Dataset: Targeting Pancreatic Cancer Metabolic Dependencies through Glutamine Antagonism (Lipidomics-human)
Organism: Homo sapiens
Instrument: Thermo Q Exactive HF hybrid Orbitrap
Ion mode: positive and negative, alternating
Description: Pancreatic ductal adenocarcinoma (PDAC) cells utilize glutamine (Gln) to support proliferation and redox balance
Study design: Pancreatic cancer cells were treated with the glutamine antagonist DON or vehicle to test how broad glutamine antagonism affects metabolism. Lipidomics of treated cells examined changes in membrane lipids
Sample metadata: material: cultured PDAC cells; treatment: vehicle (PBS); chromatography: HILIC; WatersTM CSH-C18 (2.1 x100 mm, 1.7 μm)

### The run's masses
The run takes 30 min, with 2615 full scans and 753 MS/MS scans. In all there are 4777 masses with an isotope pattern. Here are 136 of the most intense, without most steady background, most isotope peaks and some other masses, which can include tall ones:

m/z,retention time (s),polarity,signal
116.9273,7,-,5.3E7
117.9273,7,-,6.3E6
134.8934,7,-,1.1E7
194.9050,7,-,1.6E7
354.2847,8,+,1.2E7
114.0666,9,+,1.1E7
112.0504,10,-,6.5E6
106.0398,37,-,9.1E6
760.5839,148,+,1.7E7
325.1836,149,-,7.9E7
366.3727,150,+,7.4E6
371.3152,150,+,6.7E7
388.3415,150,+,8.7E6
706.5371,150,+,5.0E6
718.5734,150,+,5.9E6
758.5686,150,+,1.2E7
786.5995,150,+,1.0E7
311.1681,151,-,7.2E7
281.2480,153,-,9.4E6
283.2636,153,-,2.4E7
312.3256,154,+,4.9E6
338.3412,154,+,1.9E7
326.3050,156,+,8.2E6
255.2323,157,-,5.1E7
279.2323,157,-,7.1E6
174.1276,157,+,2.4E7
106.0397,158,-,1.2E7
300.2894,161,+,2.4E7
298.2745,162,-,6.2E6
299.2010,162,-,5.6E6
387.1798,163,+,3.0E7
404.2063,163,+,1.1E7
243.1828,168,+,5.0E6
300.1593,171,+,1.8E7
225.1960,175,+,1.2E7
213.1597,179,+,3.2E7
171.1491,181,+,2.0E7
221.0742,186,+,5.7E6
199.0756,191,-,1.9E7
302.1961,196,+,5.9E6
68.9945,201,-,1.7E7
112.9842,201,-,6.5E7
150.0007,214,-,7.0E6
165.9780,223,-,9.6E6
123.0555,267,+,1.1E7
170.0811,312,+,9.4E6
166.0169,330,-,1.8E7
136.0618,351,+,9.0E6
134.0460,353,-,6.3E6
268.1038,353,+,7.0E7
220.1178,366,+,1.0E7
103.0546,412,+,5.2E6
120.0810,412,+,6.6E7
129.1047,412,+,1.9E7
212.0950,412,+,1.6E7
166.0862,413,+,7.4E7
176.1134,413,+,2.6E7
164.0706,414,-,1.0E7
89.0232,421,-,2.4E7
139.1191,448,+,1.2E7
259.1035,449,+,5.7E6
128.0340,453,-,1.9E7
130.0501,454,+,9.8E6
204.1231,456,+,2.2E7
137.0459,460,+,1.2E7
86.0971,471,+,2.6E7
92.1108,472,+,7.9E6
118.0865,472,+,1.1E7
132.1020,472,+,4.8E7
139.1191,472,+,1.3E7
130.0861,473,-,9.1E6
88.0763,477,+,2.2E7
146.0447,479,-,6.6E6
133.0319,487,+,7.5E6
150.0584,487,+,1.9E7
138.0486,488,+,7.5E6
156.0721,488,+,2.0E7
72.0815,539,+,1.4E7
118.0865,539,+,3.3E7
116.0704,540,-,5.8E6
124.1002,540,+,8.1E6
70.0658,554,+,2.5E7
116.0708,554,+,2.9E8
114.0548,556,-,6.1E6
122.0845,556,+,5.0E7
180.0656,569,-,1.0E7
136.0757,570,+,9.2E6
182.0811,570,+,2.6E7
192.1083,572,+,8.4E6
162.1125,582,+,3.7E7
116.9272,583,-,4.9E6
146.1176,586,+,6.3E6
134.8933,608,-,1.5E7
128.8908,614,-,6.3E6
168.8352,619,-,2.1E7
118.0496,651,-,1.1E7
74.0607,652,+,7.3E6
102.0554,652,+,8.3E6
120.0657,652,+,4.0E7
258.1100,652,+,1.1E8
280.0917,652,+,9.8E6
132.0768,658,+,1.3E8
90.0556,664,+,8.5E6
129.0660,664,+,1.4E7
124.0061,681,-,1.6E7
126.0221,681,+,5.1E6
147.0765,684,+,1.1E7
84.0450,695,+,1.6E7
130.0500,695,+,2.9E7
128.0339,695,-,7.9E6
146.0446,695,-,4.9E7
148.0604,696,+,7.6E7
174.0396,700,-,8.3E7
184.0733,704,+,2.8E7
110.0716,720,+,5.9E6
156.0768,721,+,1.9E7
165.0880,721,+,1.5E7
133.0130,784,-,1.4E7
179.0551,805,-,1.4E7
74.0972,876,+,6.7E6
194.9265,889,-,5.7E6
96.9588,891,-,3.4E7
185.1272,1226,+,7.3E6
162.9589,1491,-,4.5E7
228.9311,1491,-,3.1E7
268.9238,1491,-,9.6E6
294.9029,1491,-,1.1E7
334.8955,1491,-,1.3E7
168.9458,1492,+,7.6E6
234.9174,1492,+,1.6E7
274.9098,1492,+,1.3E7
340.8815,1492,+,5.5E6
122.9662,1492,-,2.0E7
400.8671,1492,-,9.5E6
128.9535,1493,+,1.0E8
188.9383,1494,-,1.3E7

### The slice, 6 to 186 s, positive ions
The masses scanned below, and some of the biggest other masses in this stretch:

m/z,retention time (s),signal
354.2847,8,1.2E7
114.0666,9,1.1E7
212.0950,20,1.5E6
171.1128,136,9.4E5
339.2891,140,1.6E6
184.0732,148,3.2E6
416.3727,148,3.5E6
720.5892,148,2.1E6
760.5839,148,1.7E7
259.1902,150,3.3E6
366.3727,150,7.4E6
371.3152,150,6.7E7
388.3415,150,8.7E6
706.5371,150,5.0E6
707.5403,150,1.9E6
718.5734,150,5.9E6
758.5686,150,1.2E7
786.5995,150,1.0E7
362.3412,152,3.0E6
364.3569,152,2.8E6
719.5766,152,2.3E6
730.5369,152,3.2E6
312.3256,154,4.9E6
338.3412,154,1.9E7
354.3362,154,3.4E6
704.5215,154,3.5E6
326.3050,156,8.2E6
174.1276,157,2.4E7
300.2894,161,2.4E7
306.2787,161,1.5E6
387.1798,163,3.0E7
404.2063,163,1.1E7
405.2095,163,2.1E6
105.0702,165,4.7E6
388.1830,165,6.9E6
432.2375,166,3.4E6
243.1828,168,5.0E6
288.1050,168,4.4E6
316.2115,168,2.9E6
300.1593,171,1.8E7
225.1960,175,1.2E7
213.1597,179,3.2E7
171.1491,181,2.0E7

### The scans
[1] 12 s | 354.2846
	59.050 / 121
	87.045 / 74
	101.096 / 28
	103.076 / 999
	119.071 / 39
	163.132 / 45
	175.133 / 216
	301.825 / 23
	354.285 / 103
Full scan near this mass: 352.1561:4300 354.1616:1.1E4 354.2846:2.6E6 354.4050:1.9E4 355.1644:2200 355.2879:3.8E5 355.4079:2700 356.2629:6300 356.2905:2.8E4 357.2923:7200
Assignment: C17H40NO6+; most likely C17H36O6 as [M+NH4]+. No structure assigned. (p = 0.94). Class: Organooxygen compounds.
Candidates for C17H36O6 [M+NH4]+, with the chance of each: CCCCOCCOCCOCOCCOCCOCCCC (24%); other (76%)
Fragment ions: m/z 354.285 precursor; m/z 175.133 C9H19O3+; m/z 103.076 C5H11O2+; m/z 87.045 C4H7O2+; m/z 59.050 C3H7O+

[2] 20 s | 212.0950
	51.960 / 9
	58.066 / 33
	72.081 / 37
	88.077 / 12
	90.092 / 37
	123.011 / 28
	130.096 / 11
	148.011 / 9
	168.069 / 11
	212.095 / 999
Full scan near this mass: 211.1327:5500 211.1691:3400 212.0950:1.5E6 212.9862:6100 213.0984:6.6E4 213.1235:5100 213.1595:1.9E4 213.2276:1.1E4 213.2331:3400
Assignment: Ion formula C7H18NO4S+; adduct and structure open. (p = 1.00). Class: Organic sulfonic acids and derivatives.
Fragment ions: m/z 212.095 precursor; m/z 168.069 C5H14NO3S+ (loss of C2H4O); m/z 123.011 C3H7O3S+ (loss of C4H11NO); m/z 90.092 C4H12NO+; m/z 88.077 C4H10NO+; m/z 72.081 C4H10N+; m/z 58.066 C3H8N+

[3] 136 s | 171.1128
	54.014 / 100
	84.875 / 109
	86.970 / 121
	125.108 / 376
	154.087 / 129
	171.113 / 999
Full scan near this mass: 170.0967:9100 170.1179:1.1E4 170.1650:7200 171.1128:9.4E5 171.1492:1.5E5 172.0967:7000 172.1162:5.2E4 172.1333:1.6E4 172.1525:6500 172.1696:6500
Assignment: Ion formula C8H15N2O2+; adduct and structure open. (p = 0.98). Class: Carboxylic acids and derivatives.
Fragment ions: m/z 171.113 precursor; m/z 154.087 C8H12NO2+ (loss of NH3); m/z 125.108 C7H13N2+ (loss of CH2O2)

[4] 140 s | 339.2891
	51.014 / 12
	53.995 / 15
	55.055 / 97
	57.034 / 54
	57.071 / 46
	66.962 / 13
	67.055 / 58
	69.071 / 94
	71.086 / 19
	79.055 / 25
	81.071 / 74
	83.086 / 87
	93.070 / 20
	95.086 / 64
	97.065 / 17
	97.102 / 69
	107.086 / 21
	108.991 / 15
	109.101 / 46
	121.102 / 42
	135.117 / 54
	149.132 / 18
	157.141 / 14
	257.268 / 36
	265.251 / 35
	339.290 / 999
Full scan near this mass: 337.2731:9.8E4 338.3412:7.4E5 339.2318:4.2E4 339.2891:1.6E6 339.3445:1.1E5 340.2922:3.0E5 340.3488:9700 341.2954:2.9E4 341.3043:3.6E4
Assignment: C21H39O3+; most likely C21H40O4 as [M+H-H2O]+. No structure assigned. (p = 0.97). Class: Glycerolipids.
Fragment ions: m/z 339.290 precursor; m/z 149.132 C11H17+; m/z 135.117 C10H15+; m/z 121.102 C9H13+; m/z 109.101 C8H13+; m/z 107.086 C8H11+; m/z 97.102 C7H13+; m/z 97.065 C6H9O+; m/z 95.086 C7H11+; m/z 93.070 C7H9+; m/z 83.086 C6H11+; m/z 81.071 C6H9+; m/z 79.055 C6H7+; m/z 71.086 C5H11+; m/z 69.071 C5H9+; m/z 67.055 C5H7+; m/z 57.071 C4H9+; m/z 57.034 C3H5O+; m/z 55.055 C4H7+

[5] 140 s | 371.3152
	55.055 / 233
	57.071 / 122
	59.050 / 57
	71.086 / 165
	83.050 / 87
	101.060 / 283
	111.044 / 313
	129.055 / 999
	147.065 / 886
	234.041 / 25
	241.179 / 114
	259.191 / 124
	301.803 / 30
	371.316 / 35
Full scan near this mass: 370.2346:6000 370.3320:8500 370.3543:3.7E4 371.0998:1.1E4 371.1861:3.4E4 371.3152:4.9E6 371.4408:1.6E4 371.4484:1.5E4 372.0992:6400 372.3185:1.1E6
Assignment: [M+H]+, C22H42O4, CCCCC(CC)COC(=O)CCCCC(=O)OCC(CC)CCCC, Di(2-ethylhexyl) adipate [level 2].
Fragment ions: m/z 371.316 precursor; m/z 259.191 C14H27O4+ (*OC(=O)CCCCC(=O)OCC(CC)CCCC); m/z 147.065 C6H11O4+; m/z 129.055 C6H9O3+; m/z 111.044 C6H7O2+; m/z 101.060 C5H9O2+; m/z 83.050 C5H7O+; m/z 71.086 C5H11+; m/z 59.050 C3H7O+; m/z 57.071 C4H9+ (*CCCC); m/z 55.055 C4H7+

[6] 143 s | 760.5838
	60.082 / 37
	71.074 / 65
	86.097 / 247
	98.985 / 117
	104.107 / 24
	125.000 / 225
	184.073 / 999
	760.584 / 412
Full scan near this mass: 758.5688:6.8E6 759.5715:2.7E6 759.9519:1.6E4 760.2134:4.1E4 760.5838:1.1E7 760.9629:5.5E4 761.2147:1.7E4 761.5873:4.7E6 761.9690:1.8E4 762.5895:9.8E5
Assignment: Level 3: PC 34:1 | C42H82NO8P | [M+H]+.
Fragment ions: m/z 760.584 precursor; m/z 184.073 C5H15NO4P+; m/z 125.000 C2H6O4P+; m/z 98.985 H4O4P+; m/z 86.097 C5H12N+

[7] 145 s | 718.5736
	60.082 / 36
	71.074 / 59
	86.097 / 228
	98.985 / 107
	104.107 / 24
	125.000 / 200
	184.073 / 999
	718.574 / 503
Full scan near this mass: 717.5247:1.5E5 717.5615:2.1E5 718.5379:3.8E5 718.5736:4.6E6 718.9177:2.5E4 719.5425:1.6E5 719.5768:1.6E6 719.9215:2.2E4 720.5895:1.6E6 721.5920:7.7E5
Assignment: ether phosphatidylcholine; PC O-32:1; C40H80NO7P; [M+H]+.
Fragment ions: m/z 718.574 precursor; m/z 184.073 C5H15NO4P+; m/z 125.000 C2H6O4P+; m/z 98.985 H4O4P+; m/z 86.097 C5H12N+

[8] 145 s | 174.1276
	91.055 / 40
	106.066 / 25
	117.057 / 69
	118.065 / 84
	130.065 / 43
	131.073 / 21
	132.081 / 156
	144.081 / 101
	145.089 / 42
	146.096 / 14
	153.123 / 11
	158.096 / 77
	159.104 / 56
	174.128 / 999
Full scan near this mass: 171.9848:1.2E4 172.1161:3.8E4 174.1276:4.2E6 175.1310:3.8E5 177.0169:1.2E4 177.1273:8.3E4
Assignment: Putatively 2,2,4-Trimethyl-1,2-dihydroquinoline (C12H15N, [M+H]+): CC1=CC(C)(C)Nc2ccccc21. Class: Organoheterocyclic compounds > Quinolines and derivatives.
Fragment ions: m/z 174.128 precursor; m/z 159.104 C11H13N+•; m/z 158.096 C11H12N+ (loss of CH4); m/z 146.096 C10H12N+ (loss of C2H4); m/z 145.089 C10H11N+•; m/z 144.081 C10H10N+ (loss of C2H6); m/z 132.081 C9H10N+ (loss of C3H6); m/z 131.073 C9H9N+•; m/z 130.065 C9H8N+ (loss of C3H8); m/z 118.065 C8H8N+ (loss of C4H8); m/z 117.057 C8H7N+•; m/z 106.066 C7H8N+ (loss of C5H8); m/z 91.055 C7H7+ (loss of C5H9N)

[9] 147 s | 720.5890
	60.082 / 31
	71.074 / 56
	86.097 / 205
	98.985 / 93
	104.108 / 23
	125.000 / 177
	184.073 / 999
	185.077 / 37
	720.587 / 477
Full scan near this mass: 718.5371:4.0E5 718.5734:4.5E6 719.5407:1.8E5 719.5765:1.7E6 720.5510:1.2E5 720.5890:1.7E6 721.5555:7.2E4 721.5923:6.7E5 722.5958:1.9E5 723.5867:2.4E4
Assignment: [M+H]+ of PC O-32:0, C40H82NO7P (rule-based lipid annotation).
Fragment ions: m/z 720.587 precursor; m/z 184.073 C5H15NO4P+; m/z 125.000 C2H6O4P+; m/z 98.985 H4O4P+; m/z 86.097 C5H12N+

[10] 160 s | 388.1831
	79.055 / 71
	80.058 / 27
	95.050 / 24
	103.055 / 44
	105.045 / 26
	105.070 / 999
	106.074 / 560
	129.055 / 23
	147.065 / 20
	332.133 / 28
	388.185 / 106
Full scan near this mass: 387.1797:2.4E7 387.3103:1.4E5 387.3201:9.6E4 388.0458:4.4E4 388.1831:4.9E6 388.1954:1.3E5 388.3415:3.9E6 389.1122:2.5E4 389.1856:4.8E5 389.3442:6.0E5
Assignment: Tentatively Cc1ccc(C2OC3COC(c4ccc(C)cc4)OC3C(C(O)CO)O2)cc1 (C22H26O6, [M+H]+). The selected precursor is its M+1 isotope peak. (p = 0.54)

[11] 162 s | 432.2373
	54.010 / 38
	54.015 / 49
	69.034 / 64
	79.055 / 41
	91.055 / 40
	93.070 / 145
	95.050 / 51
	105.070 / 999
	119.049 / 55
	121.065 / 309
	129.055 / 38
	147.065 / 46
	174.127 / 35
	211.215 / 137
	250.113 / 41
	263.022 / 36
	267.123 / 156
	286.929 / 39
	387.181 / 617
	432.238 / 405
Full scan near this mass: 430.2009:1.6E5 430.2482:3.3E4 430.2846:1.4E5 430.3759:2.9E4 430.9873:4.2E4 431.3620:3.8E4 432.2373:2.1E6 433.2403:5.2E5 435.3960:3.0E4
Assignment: Best ion formula, uncertain: C24H34NO6+. (p = 0.85).
Fragment ions: m/z 432.238 precursor; m/z 387.181 C22H27O6+ (loss of C2H7N); m/z 267.123 C14H19O5+; m/z 147.065 C6H11O4+; m/z 121.065 C8H9O+; m/z 119.049 C8H7O+; m/z 105.070 C8H9+; m/z 95.050 C6H7O+; m/z 93.070 C7H9+; m/z 91.055 C7H7+; m/z 79.055 C6H7+; m/z 69.034 C4H5O+

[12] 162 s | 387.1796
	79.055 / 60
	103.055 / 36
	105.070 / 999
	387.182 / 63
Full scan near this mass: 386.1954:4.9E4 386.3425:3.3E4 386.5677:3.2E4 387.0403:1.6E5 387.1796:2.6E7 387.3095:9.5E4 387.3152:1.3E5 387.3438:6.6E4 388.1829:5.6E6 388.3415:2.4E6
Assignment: Best ion formula, uncertain: C22H27O6+. (p = 0.86).
Fragment ions: m/z 387.182 precursor; m/z 105.070 C8H9+; m/z 79.055 C6H7+

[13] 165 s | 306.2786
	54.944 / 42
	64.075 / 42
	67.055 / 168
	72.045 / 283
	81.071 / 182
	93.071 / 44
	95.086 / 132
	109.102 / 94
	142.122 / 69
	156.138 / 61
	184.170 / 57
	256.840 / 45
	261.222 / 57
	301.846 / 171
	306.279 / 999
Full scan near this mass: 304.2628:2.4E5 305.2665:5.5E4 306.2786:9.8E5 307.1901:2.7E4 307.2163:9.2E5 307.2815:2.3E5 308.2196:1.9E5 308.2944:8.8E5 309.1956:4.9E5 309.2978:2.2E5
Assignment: A weak lead: FA 18:3 amide of ethylamine, C20H35NO, [M+H]+. (p = 0.53).
Fragment ions: m/z 306.279 precursor; m/z 261.222 C18H29O+ (loss of C2H7N); m/z 184.170 C11H22NO+; m/z 156.138 C9H18NO+; m/z 142.122 C8H16NO+; m/z 109.102 C8H13+; m/z 95.086 C7H11+; m/z 93.071 C7H9+; m/z 81.071 C6H9+; m/z 72.045 C3H6NO+; m/z 67.055 C5H7+

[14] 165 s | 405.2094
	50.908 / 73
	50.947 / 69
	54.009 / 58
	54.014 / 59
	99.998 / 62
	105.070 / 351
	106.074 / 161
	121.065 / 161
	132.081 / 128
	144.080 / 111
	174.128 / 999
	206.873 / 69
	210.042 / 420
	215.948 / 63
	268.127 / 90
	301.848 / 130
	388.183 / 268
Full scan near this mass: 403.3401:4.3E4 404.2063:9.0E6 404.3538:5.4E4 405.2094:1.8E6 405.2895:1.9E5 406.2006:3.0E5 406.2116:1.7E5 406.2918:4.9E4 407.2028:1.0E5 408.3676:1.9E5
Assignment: Ion formula C22H30NO6+; adduct and structure open. The selected precursor is its M+1 isotope peak. (p = 0.95)

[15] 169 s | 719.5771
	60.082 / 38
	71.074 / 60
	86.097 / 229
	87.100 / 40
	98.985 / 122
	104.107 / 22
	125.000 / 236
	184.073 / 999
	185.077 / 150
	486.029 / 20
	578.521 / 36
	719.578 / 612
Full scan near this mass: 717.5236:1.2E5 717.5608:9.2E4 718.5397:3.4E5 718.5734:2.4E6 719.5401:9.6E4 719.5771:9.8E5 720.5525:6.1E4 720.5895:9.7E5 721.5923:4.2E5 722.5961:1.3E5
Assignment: Lipid PC O-32:1 (C40H80NO7P, [M+H]+); chains and positions are not fixed. The selected precursor is its M+1 isotope peak. (p = 0.91)

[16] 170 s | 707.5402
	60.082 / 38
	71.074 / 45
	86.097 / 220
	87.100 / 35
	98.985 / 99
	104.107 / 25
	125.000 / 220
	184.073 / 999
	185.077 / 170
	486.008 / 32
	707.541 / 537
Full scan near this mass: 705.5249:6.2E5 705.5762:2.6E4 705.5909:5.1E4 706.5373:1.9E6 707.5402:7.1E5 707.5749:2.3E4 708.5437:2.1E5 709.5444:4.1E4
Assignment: Likely the lipid PC 30:0 (C38H76NO8P, [M+H]+). The selected precursor is its M+1 isotope peak. (p = 0.80)

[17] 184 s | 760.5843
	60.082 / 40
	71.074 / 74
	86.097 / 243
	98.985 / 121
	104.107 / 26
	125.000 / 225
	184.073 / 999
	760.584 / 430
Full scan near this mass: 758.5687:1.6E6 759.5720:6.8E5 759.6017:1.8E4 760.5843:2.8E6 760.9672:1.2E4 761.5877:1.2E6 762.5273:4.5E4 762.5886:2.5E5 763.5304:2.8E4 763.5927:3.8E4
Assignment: [M+H]+ of PC 34:1, C42H82NO8P (rule-based lipid annotation).
Fragment ions: m/z 760.584 precursor; m/z 184.073 C5H15NO4P+; m/z 125.000 C2H6O4P+; m/z 98.985 H4O4P+; m/z 86.097 C5H12N+; m/z 60.082 C3H10N+

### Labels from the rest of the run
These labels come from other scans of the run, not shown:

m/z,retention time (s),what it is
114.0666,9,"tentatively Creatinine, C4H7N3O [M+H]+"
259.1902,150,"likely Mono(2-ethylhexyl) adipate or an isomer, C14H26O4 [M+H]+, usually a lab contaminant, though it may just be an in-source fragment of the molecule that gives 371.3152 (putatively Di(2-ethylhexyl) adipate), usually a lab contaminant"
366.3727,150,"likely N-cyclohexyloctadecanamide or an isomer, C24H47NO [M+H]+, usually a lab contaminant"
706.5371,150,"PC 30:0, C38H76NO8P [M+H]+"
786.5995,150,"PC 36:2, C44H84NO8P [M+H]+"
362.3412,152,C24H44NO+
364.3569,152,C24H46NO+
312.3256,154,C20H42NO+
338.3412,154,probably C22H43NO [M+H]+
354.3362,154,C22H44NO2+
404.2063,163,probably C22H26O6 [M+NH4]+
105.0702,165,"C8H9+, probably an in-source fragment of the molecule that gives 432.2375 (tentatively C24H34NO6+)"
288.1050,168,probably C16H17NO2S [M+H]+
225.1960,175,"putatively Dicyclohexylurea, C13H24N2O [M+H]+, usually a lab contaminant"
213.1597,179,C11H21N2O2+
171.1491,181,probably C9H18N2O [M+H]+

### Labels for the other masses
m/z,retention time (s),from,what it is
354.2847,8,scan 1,probably C17H36O6 [M+NH4]+
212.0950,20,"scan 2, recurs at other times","C7H18NO4S+ (perhaps background, or a peak's tail)"
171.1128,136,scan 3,C8H15N2O2+
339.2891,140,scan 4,probably C21H40O4 [M+H-H2O]+
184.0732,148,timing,probably an in-source fragment of the molecule that gives 760.5839 (PC 34:1)
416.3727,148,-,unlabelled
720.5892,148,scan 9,"PC O-32:0, C40H82NO7P [M+H]+"
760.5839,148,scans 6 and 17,"PC 34:1, C42H82NO8P [M+H]+"
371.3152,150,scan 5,"putatively Di(2-ethylhexyl) adipate, C22H42O4 [M+H]+, usually a lab contaminant"
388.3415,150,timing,"probably [M+NH4]+ of the molecule that gives 371.3152 (putatively Di(2-ethylhexyl) adipate), usually a lab contaminant"
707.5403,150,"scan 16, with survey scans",probably an isotope peak of 706.5371
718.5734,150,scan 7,"PC O-32:1, C40H80NO7P [M+H]+"
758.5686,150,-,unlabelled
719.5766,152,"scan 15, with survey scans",probably an isotope peak of 718.5734
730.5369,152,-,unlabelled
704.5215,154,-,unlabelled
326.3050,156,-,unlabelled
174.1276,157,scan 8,"putatively 2,2,4-Trimethyl-1,2-dihydroquinoline, C12H15N [M+H]+, usually a lab contaminant"
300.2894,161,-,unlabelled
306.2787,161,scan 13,"tentatively FA 18:3 amide of ethylamine, C20H35NO [M+H]+"
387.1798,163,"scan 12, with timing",probably [M+H]+ of the molecule that gives 404.2063 (C22H26O6)
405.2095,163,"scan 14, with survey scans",probably an isotope peak of 404.2063
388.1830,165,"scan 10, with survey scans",probably an isotope peak of 387.1798
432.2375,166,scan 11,tentatively C24H34NO6+
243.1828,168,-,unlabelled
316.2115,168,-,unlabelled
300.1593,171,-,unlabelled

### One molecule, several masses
- At 148 s, 2 masses probably come from one molecule, PC 34:1 (C42H82NO8P): 760.5839 [M+H]+ and 184.0732 fragment.
- At 150 s, 2 masses probably come from one molecule, putatively Di(2-ethylhexyl) adipate (C22H42O4), usually a lab contaminant: 371.3152 [M+H]+ and 388.3415 [M+NH4]+.
- At 163 s, 2 masses probably come from one molecule, C22H26O6: 404.2063 [M+NH4]+ and 387.1798 [M+H]+.